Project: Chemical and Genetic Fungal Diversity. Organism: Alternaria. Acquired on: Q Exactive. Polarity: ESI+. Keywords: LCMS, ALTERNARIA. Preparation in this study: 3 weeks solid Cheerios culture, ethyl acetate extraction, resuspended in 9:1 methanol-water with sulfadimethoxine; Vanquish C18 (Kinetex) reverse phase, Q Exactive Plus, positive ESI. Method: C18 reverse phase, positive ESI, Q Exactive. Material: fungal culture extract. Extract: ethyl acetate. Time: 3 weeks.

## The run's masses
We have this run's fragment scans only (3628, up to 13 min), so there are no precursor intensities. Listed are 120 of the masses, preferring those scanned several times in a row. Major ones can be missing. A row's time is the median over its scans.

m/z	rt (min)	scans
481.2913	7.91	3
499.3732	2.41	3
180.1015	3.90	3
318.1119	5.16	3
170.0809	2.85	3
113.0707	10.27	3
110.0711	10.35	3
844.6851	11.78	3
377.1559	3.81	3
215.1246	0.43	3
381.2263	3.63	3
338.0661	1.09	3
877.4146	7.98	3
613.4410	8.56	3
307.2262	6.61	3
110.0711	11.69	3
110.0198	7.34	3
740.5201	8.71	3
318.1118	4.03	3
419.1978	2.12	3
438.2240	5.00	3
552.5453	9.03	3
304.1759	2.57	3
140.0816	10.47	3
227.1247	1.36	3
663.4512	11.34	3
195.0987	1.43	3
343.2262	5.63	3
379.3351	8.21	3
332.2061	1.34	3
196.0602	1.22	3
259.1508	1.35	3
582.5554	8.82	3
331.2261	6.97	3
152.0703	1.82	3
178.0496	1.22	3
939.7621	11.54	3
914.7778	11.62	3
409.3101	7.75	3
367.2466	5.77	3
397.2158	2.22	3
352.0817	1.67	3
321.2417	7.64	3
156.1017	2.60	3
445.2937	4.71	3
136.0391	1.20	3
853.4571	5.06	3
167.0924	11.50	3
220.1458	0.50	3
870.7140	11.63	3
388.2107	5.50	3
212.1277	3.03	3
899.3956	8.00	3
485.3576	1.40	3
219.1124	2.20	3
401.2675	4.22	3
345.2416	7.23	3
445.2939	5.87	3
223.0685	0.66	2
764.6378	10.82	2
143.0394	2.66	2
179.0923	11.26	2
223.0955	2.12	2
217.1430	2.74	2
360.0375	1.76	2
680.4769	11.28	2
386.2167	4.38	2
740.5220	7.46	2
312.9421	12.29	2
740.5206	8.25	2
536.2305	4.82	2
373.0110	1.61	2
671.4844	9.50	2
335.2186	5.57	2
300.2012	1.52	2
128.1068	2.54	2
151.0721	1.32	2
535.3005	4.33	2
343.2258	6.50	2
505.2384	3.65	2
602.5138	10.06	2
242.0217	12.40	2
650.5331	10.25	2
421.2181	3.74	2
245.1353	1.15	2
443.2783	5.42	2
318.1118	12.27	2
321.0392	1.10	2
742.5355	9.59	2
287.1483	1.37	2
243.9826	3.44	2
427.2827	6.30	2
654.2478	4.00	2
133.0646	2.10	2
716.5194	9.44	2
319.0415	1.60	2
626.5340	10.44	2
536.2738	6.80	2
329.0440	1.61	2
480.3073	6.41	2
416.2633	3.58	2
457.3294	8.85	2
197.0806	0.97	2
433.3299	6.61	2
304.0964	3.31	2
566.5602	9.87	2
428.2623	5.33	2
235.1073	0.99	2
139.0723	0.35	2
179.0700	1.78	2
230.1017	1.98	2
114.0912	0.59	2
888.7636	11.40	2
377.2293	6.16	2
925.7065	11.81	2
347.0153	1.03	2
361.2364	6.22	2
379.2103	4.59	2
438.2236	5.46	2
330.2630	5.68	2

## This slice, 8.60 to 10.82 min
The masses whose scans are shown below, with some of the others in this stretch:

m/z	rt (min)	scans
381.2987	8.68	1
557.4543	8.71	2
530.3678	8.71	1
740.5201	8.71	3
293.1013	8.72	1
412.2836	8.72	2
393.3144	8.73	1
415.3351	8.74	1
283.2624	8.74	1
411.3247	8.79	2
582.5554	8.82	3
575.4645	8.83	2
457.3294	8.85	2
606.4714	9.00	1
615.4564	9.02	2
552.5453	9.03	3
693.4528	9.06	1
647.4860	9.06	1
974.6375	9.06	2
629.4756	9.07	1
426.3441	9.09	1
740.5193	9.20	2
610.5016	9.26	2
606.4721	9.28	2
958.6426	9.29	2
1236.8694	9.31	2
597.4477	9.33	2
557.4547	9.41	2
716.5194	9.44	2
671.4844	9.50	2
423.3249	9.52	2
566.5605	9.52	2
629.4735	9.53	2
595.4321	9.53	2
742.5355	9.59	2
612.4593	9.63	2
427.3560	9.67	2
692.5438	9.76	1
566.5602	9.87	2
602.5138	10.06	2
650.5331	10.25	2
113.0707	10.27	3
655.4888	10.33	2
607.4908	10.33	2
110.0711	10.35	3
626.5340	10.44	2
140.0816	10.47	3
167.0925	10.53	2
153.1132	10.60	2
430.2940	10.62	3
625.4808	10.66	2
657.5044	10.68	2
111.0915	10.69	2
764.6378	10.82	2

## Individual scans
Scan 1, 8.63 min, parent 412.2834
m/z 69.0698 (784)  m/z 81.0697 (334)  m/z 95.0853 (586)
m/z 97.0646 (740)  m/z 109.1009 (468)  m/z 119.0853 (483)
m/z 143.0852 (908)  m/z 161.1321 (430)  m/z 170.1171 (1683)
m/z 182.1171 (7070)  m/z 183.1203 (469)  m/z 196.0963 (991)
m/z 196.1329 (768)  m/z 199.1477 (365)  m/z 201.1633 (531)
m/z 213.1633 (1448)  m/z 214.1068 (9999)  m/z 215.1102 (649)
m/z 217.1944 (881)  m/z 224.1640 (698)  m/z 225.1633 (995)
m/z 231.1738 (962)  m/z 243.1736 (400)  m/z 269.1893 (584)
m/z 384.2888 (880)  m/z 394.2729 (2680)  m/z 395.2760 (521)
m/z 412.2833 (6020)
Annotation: Ion formula C26H38NO3+; adduct and structure open. (p = 0.99).
Assigned peaks:
  69.0698: C5H9+
  95.0853: C7H11+
  97.0646: C6H9O+
  109.1009: C8H13+
  119.0853: C9H11+
  143.0852: C11H11+
  161.1321: C12H17+
  170.1171: C9H16NO2+
  182.1171: C10H16NO2+
  196.0963: C10H14NO3+
  196.1329: C11H18NO2+
  201.1633: C15H21+
  213.1633: C16H21+
  217.1944: C16H25+
  224.1640: C13H22NO2+
  225.1633: C17H21+
  231.1738: C16H23O+
  269.1893: C19H25O+
  384.2888: C25H38NO2+
  394.2729: C26H36NO2+
  412.2833: C26H38NO3+ (precursor)

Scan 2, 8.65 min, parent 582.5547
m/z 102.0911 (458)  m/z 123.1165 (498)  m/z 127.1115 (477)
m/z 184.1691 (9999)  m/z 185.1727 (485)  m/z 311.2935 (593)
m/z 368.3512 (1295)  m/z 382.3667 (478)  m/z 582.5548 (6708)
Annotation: Best ion formula, uncertain: C35H72N3O3+. A better scan would help confirm this. (p = 0.71).
Assigned peaks:
  102.0911: C5H12NO+
  123.1165: C9H15+
  127.1115: C8H15O+
  184.1691: C11H22NO+
  311.2935: C20H39O2+
  368.3512: C23H46NO2+
  382.3667: C24H48NO2+
  582.5548: C35H72N3O3+ (precursor)

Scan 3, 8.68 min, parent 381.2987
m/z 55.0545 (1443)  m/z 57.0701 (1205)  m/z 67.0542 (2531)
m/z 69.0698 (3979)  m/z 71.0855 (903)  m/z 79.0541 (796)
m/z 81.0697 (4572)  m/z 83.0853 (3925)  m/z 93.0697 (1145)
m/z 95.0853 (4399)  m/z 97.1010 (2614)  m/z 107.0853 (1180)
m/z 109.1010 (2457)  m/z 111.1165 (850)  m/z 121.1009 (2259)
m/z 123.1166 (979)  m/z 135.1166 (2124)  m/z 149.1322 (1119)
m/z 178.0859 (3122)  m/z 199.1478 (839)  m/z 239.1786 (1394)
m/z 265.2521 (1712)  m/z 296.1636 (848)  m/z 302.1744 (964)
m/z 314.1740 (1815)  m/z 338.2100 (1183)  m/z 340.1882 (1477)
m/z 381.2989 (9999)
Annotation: Best ion formula, uncertain: C23H41O4+.
Assigned peaks:
  55.0545: C4H7+
  57.0701: C4H9+
  67.0542: C5H7+
  69.0698: C5H9+
  71.0855: C5H11+
  79.0541: C6H7+
  81.0697: C6H9+
  83.0853: C6H11+
  93.0697: C7H9+
  95.0853: C7H11+
  97.1010: C7H13+
  107.0853: C8H11+
  109.1010: C8H13+
  111.1165: C8H15+
  123.1166: C9H15+
  135.1166: C10H15+
  149.1322: C11H17+
  199.1478: C15H19+
  265.2521: C18H33O+
  381.2989: C23H41O4+ (precursor)

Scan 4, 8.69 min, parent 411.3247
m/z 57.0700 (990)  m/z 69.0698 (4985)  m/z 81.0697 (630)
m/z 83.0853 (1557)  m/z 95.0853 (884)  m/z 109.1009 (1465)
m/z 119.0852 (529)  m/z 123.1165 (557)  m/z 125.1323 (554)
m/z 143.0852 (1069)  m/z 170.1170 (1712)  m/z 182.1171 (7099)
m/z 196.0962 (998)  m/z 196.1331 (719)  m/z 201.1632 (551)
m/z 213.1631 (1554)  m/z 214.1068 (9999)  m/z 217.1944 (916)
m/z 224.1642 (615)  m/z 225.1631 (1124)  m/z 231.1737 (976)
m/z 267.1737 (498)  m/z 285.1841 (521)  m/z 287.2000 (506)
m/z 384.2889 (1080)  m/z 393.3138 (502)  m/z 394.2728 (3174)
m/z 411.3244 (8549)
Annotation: Ion formula C28H43O2+; adduct and structure open. A better scan would help confirm this. Much of the strong signal is not assigned to this ion.

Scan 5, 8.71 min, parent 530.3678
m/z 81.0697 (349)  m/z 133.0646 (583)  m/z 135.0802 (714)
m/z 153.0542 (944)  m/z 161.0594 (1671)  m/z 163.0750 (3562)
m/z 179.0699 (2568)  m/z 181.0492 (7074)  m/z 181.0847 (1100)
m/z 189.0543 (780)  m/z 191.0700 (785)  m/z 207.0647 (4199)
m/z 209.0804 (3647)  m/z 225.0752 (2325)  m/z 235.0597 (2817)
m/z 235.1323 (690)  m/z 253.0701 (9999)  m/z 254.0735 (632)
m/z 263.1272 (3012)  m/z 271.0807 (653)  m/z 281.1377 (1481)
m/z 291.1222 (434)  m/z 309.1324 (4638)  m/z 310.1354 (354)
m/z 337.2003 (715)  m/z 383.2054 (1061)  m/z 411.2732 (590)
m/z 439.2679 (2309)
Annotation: C28H52NO8+; most likely C28H48O8 as [M+NH4]+. No structure assigned. (p = 0.87).
Assigned peaks:
  133.0646: C9H9O+
  135.0802: C9H11O+
  153.0542: C8H9O3+
  161.0594: C10H9O2+
  163.0750: C10H11O2+
  179.0699: C10H11O3+
  181.0492: C9H9O4+
  181.0847: C10H13O3+
  189.0543: C11H9O3+
  191.0700: C11H11O3+
  207.0647: C11H11O4+
  209.0804: C11H13O4+
  225.0752: C11H13O5+
  235.0597: C12H11O5+
  235.1323: C14H19O3+
  253.0701: C12H13O6+
  263.1272: C15H19O4+
  271.0807: C12H15O7+
  281.1377: C15H21O5+
  291.1222: C16H19O5+
  411.2732: C23H39O6+

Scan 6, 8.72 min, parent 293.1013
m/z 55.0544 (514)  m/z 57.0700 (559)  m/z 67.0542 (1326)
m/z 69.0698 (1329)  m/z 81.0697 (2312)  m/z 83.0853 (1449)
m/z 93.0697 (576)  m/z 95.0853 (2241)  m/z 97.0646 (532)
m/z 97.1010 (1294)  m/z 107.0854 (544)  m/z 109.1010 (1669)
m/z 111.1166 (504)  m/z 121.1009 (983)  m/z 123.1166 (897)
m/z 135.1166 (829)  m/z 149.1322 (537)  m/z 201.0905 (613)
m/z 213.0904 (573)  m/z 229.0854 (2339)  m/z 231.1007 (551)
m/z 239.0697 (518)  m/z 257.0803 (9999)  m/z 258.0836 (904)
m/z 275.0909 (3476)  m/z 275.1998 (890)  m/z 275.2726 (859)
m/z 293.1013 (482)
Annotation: [M+H]+ of C15H16O6; a weak lead is Altenuene, COc1cc(O)c2c(c1)C1=CC(O)C(O)CC1(C)OC2=O or something close to it. (p = 0.64).
Ranked candidates for C15H16O6 [M+H]+:
  Altenuene, COc1cc(O)c2c(c1)C1=CC(O)C(O)CC1(C)OC2=O 0.32
  something else 0.68
Assigned peaks:
  55.0544: C4H7+
  57.0700: C4H9+
  67.0542: C5H7+
  69.0698: C5H9+
  81.0697: C6H9+
  83.0853: C6H11+
  93.0697: C7H9+
  95.0853: C7H11+
  97.0646: C6H9O+
  97.1010: C7H13+
  107.0854: C8H11+
  109.1010: C8H13+
  201.0905: C13H13O2+
  213.0904: C14H13O2+
  229.0854: C14H13O3+
  231.1007: C14H15O3+
  239.0697: C15H11O3+
  257.0803: C15H13O4+
  275.0909: C15H15O5+
  293.1013: C15H17O6+ (precursor)

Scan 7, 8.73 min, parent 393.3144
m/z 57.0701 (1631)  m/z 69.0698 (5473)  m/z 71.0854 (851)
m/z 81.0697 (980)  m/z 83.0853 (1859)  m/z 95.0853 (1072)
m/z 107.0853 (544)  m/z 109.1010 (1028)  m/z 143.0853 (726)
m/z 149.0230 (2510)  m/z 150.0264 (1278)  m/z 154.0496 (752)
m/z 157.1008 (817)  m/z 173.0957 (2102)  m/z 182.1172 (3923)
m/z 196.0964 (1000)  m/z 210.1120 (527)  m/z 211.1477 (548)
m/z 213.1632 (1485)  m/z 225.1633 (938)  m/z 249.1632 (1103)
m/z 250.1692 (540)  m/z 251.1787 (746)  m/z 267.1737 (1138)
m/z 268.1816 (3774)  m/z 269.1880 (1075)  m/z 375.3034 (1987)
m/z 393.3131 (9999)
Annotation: Ion formula C28H41O+; adduct and structure open. A better scan would help confirm this. (p = 0.95).
Assigned peaks:
  57.0701: C4H9+
  69.0698: C5H9+
  71.0854: C5H11+
  81.0697: C6H9+
  83.0853: C6H11+
  95.0853: C7H11+
  107.0853: C8H11+
  109.1010: C8H13+
  143.0853: C11H11+
  157.1008: C12H13+
  173.0957: C12H13O+
  211.1477: C16H19+
  213.1632: C16H21+
  225.1633: C17H21+
  249.1632: C19H21+
  251.1787: C19H23+
  267.1737: C19H23O+
  268.1816: C19H24O+•
  375.3034: C28H39+
  393.3131: C28H41O+ (precursor)

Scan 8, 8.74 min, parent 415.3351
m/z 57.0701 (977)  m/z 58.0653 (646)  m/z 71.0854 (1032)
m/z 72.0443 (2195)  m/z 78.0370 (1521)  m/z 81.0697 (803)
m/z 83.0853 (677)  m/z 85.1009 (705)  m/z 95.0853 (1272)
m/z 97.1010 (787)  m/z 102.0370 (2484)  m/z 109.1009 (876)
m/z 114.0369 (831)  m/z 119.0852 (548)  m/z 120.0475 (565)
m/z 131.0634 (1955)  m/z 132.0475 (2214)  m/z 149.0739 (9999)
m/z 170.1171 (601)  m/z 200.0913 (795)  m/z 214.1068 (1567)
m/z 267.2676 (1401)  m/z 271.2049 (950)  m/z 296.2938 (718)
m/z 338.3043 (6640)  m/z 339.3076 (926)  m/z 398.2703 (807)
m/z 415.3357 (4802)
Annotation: Best ion formula, uncertain: C23H47N2O2S+. (p = 0.68).
Ranked candidates for C23H46N2O2S [M+H]+:
  CCCCCCCCCCCCCCCCCC(=O)NCCC(=O)NCCS (in silico) 0.13
  something else 0.87
Assigned peaks:
  57.0701: C4H9+
  58.0653: C3H8N+
  71.0854: C5H11+
  72.0443: C3H6NO+
  78.0370: C2H8NS+
  81.0697: C6H9+
  83.0853: C6H11+
  85.1009: C6H13+
  95.0853: C7H11+
  97.1010: C7H13+
  102.0370: C4H8NS+
  109.1009: C8H13+
  114.0369: C5H8NS+
  119.0852: C9H11+
  120.0475: C4H10NOS+
  131.0634: C5H11N2S+
  132.0475: C5H10NOS+
  149.0739: C5H13N2OS+
  170.1171: C9H16NO2+
  267.2676: C18H35O+
  296.2938: C19H38NO+
  338.3043: C21H40NO2+
  415.3357: C23H47N2O2S+ (precursor)

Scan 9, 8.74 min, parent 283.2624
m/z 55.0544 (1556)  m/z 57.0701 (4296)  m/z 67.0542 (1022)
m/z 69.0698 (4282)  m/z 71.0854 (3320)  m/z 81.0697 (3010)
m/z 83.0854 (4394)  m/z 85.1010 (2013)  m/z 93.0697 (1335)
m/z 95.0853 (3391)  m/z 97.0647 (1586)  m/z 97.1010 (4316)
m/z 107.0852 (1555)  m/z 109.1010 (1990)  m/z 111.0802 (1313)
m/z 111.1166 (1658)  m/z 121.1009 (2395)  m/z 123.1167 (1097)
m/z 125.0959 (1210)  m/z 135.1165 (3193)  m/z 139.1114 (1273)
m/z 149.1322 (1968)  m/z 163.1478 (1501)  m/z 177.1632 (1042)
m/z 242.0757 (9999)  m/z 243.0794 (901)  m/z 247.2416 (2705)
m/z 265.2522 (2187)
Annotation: Ion formula C18H35O2+; adduct and structure open. (p = 1.00).
Assigned peaks:
  55.0544: C4H7+
  57.0701: C4H9+
  67.0542: C5H7+
  69.0698: C5H9+
  71.0854: C5H11+
  81.0697: C6H9+
  83.0854: C6H11+
  85.1010: C6H13+
  93.0697: C7H9+
  95.0853: C7H11+
  97.0647: C6H9O+
  97.1010: C7H13+
  107.0852: C8H11+
  109.1010: C8H13+
  111.0802: C7H11O+
  111.1166: C8H15+
  123.1167: C9H15+
  125.0959: C8H13O+
  135.1165: C10H15+
  139.1114: C9H15O+
  149.1322: C11H17+
  247.2416: C18H31+
  265.2522: C18H33O+

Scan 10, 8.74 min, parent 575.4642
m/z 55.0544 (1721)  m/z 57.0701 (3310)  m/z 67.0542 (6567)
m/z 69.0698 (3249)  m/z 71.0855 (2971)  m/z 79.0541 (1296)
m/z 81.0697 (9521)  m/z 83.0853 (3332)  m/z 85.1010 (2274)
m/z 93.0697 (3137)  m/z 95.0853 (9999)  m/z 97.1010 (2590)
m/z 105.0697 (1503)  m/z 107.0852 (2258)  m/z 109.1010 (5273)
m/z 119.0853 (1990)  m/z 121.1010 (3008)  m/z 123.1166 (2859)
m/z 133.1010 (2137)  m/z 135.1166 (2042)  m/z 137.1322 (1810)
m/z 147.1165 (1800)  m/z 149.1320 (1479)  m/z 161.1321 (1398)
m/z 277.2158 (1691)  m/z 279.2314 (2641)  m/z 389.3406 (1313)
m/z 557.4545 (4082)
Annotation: Best ion formula, uncertain: C36H63O5+.
Assigned peaks:
  55.0544: C4H7+
  57.0701: C4H9+
  67.0542: C5H7+
  69.0698: C5H9+
  71.0855: C5H11+
  79.0541: C6H7+
  81.0697: C6H9+
  83.0853: C6H11+
  85.1010: C6H13+
  93.0697: C7H9+
  95.0853: C7H11+
  97.1010: C7H13+
  105.0697: C8H9+
  107.0852: C8H11+
  109.1010: C8H13+
  119.0853: C9H11+
  123.1166: C9H15+
  133.1010: C10H13+
  135.1166: C10H15+
  137.1322: C10H17+
  147.1165: C11H15+
  149.1320: C11H17+
  161.1321: C12H17+
  277.2158: C18H29O2+
  279.2314: C18H31O2+
  389.3406: C26H45O2+
  557.4545: C36H61O4+

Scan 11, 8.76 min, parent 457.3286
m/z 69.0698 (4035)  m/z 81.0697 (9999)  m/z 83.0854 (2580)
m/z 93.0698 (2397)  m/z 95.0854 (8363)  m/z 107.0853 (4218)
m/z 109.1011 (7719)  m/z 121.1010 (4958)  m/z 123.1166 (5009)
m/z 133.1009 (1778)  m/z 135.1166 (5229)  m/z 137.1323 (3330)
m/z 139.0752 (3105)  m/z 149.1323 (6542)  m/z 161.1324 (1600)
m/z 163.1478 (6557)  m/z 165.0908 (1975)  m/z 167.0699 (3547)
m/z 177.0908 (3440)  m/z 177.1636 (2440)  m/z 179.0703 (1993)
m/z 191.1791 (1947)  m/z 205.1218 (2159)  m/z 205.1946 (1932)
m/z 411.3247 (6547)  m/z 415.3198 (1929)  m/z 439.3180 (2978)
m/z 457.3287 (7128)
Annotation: C29H45O4+; most likely C29H44O4 as [M+H]+. No structure assigned. (p = 0.80).
Assigned peaks:
  69.0698: C5H9+
  81.0697: C6H9+
  83.0854: C6H11+
  93.0698: C7H9+
  95.0854: C7H11+
  107.0853: C8H11+
  109.1011: C8H13+
  123.1166: C9H15+
  133.1009: C10H13+
  135.1166: C10H15+
  137.1323: C10H17+
  139.0752: C8H11O2+
  149.1323: C11H17+
  161.1324: C12H17+
  163.1478: C12H19+
  165.0908: C10H13O2+
  167.0699: C9H11O3+
  177.0908: C11H13O2+
  177.1636: C13H21+
  179.0703: C10H11O3+
  191.1791: C14H23+
  205.1218: C13H17O2+
  205.1946: C15H25+
  411.3247: C28H43O2+
  415.3198: C27H43O3+
  457.3287: C29H45O4+ (precursor)

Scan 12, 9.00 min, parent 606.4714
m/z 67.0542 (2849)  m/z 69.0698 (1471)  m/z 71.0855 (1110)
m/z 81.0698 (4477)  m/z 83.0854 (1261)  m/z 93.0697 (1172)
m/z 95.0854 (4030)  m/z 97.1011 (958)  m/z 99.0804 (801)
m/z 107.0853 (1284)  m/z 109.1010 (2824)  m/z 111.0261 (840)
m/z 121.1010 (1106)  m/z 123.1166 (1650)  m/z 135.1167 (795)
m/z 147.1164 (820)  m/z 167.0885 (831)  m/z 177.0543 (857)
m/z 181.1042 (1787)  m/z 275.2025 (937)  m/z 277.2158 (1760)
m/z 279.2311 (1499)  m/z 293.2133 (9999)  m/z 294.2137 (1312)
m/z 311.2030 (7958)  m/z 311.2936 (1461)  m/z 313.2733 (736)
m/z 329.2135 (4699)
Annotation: Best ion formula, uncertain: C36H64NO6+. (p = 0.76).
Assigned peaks:
  67.0542: C5H7+
  69.0698: C5H9+
  71.0855: C5H11+
  81.0698: C6H9+
  83.0854: C6H11+
  93.0697: C7H9+
  95.0854: C7H11+
  97.1011: C7H13+
  99.0804: C6H11O+
  107.0853: C8H11+
  109.1010: C8H13+
  123.1166: C9H15+
  135.1167: C10H15+
  147.1164: C11H15+
  177.0543: C10H9O3+
  277.2158: C18H29O2+
  279.2311: C18H31O2+
  293.2133: C21H27N+•
  311.2936: C20H39O2+
  313.2733: C19H37O3+
  329.2135: C24H27N+•

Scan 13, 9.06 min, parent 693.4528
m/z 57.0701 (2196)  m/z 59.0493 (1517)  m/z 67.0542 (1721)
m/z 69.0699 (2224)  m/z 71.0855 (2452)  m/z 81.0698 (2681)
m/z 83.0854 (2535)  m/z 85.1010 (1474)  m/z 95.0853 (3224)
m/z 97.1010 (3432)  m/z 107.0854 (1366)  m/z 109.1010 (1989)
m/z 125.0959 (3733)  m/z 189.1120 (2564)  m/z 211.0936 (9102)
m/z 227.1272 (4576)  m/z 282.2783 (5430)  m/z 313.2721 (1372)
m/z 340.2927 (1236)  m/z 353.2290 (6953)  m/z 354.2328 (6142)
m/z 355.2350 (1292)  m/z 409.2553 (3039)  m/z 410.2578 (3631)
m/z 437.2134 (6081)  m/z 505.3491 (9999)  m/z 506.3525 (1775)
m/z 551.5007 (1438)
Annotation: Best ion formula, uncertain: C37H66NaO10+.
Assigned peaks:
  57.0701: C4H9+
  59.0493: C3H7O+
  67.0542: C5H7+
  69.0699: C5H9+
  71.0855: C5H11+
  81.0698: C6H9+
  83.0854: C6H11+
  85.1010: C6H13+
  95.0853: C7H11+
  97.1010: C7H13+
  107.0854: C8H11+
  109.1010: C8H13+
  125.0959: C8H13O+
  189.1120: C9H17O4+
  211.0936: C9H16NaO4+
  227.1272: C12H19O4+
  353.2290: C18H34NaO5+
  354.2328: C27H30+•
  409.2553: C21H38NaO6+
  437.2134: C21H34NaO8+
  505.3491: C28H50NaO6+

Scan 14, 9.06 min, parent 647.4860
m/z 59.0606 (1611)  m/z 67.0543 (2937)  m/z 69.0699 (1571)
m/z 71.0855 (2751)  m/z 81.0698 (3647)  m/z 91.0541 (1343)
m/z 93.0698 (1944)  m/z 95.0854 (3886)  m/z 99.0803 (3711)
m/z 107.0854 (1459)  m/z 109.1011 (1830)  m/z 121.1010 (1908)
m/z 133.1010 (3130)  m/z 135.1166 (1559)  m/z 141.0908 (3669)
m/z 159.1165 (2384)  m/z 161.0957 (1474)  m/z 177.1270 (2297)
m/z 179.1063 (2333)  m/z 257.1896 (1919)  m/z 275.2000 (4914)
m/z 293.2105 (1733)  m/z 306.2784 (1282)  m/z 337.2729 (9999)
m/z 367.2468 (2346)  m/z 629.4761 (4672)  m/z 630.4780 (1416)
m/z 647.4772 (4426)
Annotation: Best ion formula, uncertain: C39H67O7+. This ion alone may not settle the call. (p = 0.53).
Assigned peaks:
  67.0543: C5H7+
  69.0699: C5H9+
  71.0855: C5H11+
  81.0698: C6H9+
  91.0541: C7H7+
  93.0698: C7H9+
  95.0854: C7H11+
  99.0803: C6H11O+
  107.0854: C8H11+
  109.1011: C8H13+
  133.1010: C10H13+
  135.1166: C10H15+
  141.0908: C8H13O2+
  159.1165: C12H15+
  161.0957: C11H13O+
  177.1270: C12H17O+
  179.1063: C11H15O2+
  257.1896: C18H25O+
  275.2000: C18H27O2+
  293.2105: C18H29O3+
  337.2729: C21H37O3+
  367.2468: C21H35O5+
  629.4761: C39H65O6+

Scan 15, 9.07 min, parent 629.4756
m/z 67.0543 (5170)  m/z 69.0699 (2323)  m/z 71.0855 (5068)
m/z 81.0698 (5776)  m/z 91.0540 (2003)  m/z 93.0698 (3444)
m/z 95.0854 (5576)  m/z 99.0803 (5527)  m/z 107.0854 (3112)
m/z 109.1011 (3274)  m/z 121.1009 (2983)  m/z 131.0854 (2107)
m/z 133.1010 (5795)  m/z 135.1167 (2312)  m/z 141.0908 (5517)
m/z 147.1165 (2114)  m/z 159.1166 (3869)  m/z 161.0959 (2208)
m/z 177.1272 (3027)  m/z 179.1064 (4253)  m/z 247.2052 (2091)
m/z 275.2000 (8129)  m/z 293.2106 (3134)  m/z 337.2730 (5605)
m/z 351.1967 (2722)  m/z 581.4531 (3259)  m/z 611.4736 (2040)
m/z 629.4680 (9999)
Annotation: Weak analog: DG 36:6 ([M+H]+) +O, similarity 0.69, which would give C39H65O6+. Ranked ion formulas (unconfirmed): C39H65O6+ 0.83. Assuming C39H65O6+: fragment formulas: 337.2730 C21H37O3+, 293.2106 C18H29O3+, 275.2000 C18H27O2+, 247.2052 C17H27O+, 179.1064 C11H15O2+, 177.1272 C12H17O+, 161.0959 C11H13O+, 159.1166 C12H15+, 147.1165 C11H15+, 141.0908 C8H13O2+, 135.1167 C10H15+, 133.1010 C10H13+, 131.0854 C10H11+, 109.1011 C8H13+, 107.0854 C8H11+, 99.0803 C6H11O+, 95.0854 C7H11+, 93.0698 C7H9+, 91.0540 C7H7+, 81.0698 C6H9+, 71.0855 C5H11+, 69.0699 C5H9+, 67.0543 C5H7+.

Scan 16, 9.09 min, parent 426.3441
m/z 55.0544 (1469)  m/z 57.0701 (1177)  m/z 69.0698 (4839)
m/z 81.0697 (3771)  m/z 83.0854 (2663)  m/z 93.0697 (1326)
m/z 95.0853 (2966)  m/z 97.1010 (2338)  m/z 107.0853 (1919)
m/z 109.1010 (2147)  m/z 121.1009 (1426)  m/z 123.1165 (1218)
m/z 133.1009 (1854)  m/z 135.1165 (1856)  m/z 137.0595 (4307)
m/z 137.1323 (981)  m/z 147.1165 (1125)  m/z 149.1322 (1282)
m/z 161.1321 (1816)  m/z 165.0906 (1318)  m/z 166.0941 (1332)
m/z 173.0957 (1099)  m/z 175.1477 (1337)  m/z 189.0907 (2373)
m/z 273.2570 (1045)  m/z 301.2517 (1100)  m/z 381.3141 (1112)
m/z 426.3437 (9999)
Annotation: By mass alone: 165.0906 C10H13O2+, 161.1321 C12H17+, 149.1322 C11H17+, 147.1165 C11H15+, 137.1323 C10H17+, 137.0595 C8H9O2+, 135.1165 C10H15+, 133.1009 C10H13+, 123.1165 C9H15+, 109.1010 C8H13+, 107.0853 C8H11+, 97.1010 C7H13+, 95.0853 C7H11+, 93.0697 C7H9+, 83.0854 C6H11+, 81.0697 C6H9+, 69.0698 C5H9+, 57.0701 C4H9+, 55.0544 C4H7+.

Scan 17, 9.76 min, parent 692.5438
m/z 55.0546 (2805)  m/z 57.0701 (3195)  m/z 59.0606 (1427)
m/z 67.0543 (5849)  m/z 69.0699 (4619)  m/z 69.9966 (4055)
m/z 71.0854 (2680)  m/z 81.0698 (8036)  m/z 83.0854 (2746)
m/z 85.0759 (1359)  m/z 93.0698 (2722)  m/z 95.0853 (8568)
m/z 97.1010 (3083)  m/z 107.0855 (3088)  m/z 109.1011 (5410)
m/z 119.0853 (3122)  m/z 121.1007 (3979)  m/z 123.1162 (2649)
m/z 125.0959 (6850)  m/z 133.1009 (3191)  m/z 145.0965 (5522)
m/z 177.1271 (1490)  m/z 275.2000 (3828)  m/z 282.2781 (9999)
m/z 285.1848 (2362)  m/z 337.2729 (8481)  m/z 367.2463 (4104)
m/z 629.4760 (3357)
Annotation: Ion formula C39H75NNaO7+; adduct and structure open. This ion alone may not settle the call. (p = 0.92).
Assigned peaks:
  55.0546: C4H7+
  57.0701: C4H9+
  67.0543: C5H7+
  69.0699: C5H9+
  71.0854: C5H11+
  81.0698: C6H9+
  83.0854: C6H11+
  93.0698: C7H9+
  95.0853: C7H11+
  97.1010: C7H13+
  107.0855: C8H11+
  109.1011: C8H13+
  119.0853: C9H11+
  123.1162: C9H15+
  125.0959: C8H13O+
  133.1009: C10H13+
  177.1271: C12H17O+
  275.2000: C18H27O2+
  282.2781: C18H36NO+
  285.1848: C19H25O2+
  337.2729: C21H37O3+
  367.2463: C21H35O5+

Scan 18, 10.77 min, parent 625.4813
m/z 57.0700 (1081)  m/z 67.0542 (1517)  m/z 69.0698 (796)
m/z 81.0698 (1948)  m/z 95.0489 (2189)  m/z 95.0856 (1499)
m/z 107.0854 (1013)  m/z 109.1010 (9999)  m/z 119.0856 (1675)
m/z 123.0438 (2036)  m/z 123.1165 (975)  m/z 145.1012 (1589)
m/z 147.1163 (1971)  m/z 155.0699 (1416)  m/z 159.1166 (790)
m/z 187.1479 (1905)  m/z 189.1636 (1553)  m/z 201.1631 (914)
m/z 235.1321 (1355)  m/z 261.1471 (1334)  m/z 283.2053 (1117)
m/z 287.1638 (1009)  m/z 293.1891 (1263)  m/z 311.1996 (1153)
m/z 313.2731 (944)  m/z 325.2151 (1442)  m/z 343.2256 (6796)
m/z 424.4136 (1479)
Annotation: Ion formula C40H65O5+; adduct and structure open. (p = 0.93).
Assigned peaks:
  57.0700: C4H9+
  67.0542: C5H7+
  69.0698: C5H9+
  81.0698: C6H9+
  95.0489: C6H7O+
  95.0856: C7H11+
  107.0854: C8H11+
  109.1010: C8H13+
  119.0856: C9H11+
  123.0438: C7H7O2+
  123.1165: C9H15+
  145.1012: C11H13+
  147.1163: C11H15+
  155.0699: C8H11O3+
  159.1166: C12H15+
  187.1479: C14H19+
  189.1636: C14H21+
  201.1631: C15H21+
  235.1321: C14H19O3+
  261.1471: C16H21O3+
  283.2053: C20H27O+
  287.1638: C18H23O3+
  293.1891: C21H25O+
  311.1996: C21H27O2+
  313.2731: C19H37O3+
  325.2151: C22H29O2+
  343.2256: C22H31O3+

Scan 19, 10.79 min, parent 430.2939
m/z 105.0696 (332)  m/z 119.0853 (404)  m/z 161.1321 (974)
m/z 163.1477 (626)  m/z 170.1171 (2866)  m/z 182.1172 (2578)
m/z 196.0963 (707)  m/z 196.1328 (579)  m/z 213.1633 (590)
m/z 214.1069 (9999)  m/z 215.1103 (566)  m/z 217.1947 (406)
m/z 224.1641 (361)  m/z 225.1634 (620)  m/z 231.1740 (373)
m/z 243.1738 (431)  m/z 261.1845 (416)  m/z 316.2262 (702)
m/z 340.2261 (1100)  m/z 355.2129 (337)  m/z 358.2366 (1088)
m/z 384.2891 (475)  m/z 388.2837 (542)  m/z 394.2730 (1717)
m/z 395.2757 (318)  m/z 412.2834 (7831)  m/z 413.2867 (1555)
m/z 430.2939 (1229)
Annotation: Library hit: CCC(C)c1c(O)c(C(=O)C2C3C(C)CC(C)CC3C=CC2C2(C)OC2C)c(O)n1C; C26H39NO4; [M+H]+.
Assigned peaks:
  105.0696: C8H9+
  119.0853: C9H11+
  161.1321: C12H17+
  163.1477: C12H19+
  170.1171: C9H16NO2+ (piece *c1c(O)c(C(C)CC)n(C)c1O)
  182.1172: C10H16NO2+
  196.0963: C10H14NO3+ (piece *C(=O)c1c(O)c(C(C)CC)n(C)c1O)
  196.1328: C11H18NO2+
  213.1633: C16H21+
  214.1069: C10H16NO4+
  217.1947: C16H25+
  224.1641: C13H22NO2+
  225.1634: C17H21+
  231.1740: C16H23O+
  243.1738: C17H23O+
  261.1845: C17H25O2+ (piece *C(=O)C1C2C(C)CC(C)CC2C=CC1C1(C)OC1C)
  316.2262: C20H30NO2+
  340.2261: C22H30NO2+
  358.2366: C22H32NO3+ (piece *C1C=CC2CC(C)CC(C)C2C1C(=O)c1c(O)c(C(C)CC)n(C)c1O)
  384.2891: C25H38NO2+
  388.2837: C24H38NO3+
  394.2730: C26H36NO2+
  412.2834: C26H38NO3+
  430.2939: C26H40NO4+ (precursor)

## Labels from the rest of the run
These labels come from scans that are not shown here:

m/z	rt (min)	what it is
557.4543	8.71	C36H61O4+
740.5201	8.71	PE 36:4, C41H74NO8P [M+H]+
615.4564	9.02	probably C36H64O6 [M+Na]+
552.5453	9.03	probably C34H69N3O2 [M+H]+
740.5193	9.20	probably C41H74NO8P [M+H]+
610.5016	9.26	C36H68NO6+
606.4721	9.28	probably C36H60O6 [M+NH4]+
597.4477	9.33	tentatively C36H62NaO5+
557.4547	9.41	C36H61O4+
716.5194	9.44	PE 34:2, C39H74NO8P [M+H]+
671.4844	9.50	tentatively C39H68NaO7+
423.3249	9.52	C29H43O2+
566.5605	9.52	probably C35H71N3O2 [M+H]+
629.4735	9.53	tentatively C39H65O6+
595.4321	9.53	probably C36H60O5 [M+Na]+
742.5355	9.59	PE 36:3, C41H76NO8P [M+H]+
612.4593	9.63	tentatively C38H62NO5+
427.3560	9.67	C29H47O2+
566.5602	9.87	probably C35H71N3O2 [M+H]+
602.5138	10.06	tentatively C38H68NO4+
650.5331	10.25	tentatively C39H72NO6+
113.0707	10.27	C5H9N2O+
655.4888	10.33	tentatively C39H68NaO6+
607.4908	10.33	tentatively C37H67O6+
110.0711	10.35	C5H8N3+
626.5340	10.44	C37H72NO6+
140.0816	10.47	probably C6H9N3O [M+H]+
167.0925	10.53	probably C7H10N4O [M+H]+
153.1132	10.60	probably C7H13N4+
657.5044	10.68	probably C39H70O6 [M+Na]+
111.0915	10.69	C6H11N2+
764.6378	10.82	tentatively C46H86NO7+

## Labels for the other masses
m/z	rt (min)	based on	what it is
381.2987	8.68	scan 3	tentatively C23H41O4+
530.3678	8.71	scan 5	probably C28H48O8 [M+NH4]+
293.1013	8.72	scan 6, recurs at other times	tentatively Altenuene or an isomer, C15H16O6 [M+H]+ (perhaps background, or a peak's tail)
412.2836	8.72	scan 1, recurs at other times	C26H38NO3+ (perhaps background, or a peak's tail)
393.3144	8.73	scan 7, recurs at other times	probably C28H41O+ (perhaps background, or a peak's tail)
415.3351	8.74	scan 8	tentatively C23H47N2O2S+
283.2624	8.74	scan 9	C18H35O2+
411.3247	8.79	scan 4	probably C28H43O2+ (the spectrum may be mixed)
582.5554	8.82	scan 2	tentatively C35H72N3O3+
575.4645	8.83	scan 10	tentatively C36H63O5+
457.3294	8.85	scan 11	probably C29H44O4 [M+H]+
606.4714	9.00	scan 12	tentatively C36H64NO6+
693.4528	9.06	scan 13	tentatively C37H66NaO10+
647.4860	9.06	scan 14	tentatively C39H67O7+
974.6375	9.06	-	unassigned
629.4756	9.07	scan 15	unassigned
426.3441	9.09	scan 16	unassigned
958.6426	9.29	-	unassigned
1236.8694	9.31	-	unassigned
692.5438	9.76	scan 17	probably C39H75NNaO7+
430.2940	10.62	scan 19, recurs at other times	putatively CCC(C)c1c(O)c(C(=O)C2C3C(C)CC(C)CC3C=CC2C2(C)OC2C)c(O)n1C, C26H39NO4 [M+H]+ (perhaps background, or a peak's tail)
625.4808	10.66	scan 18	C40H65O5+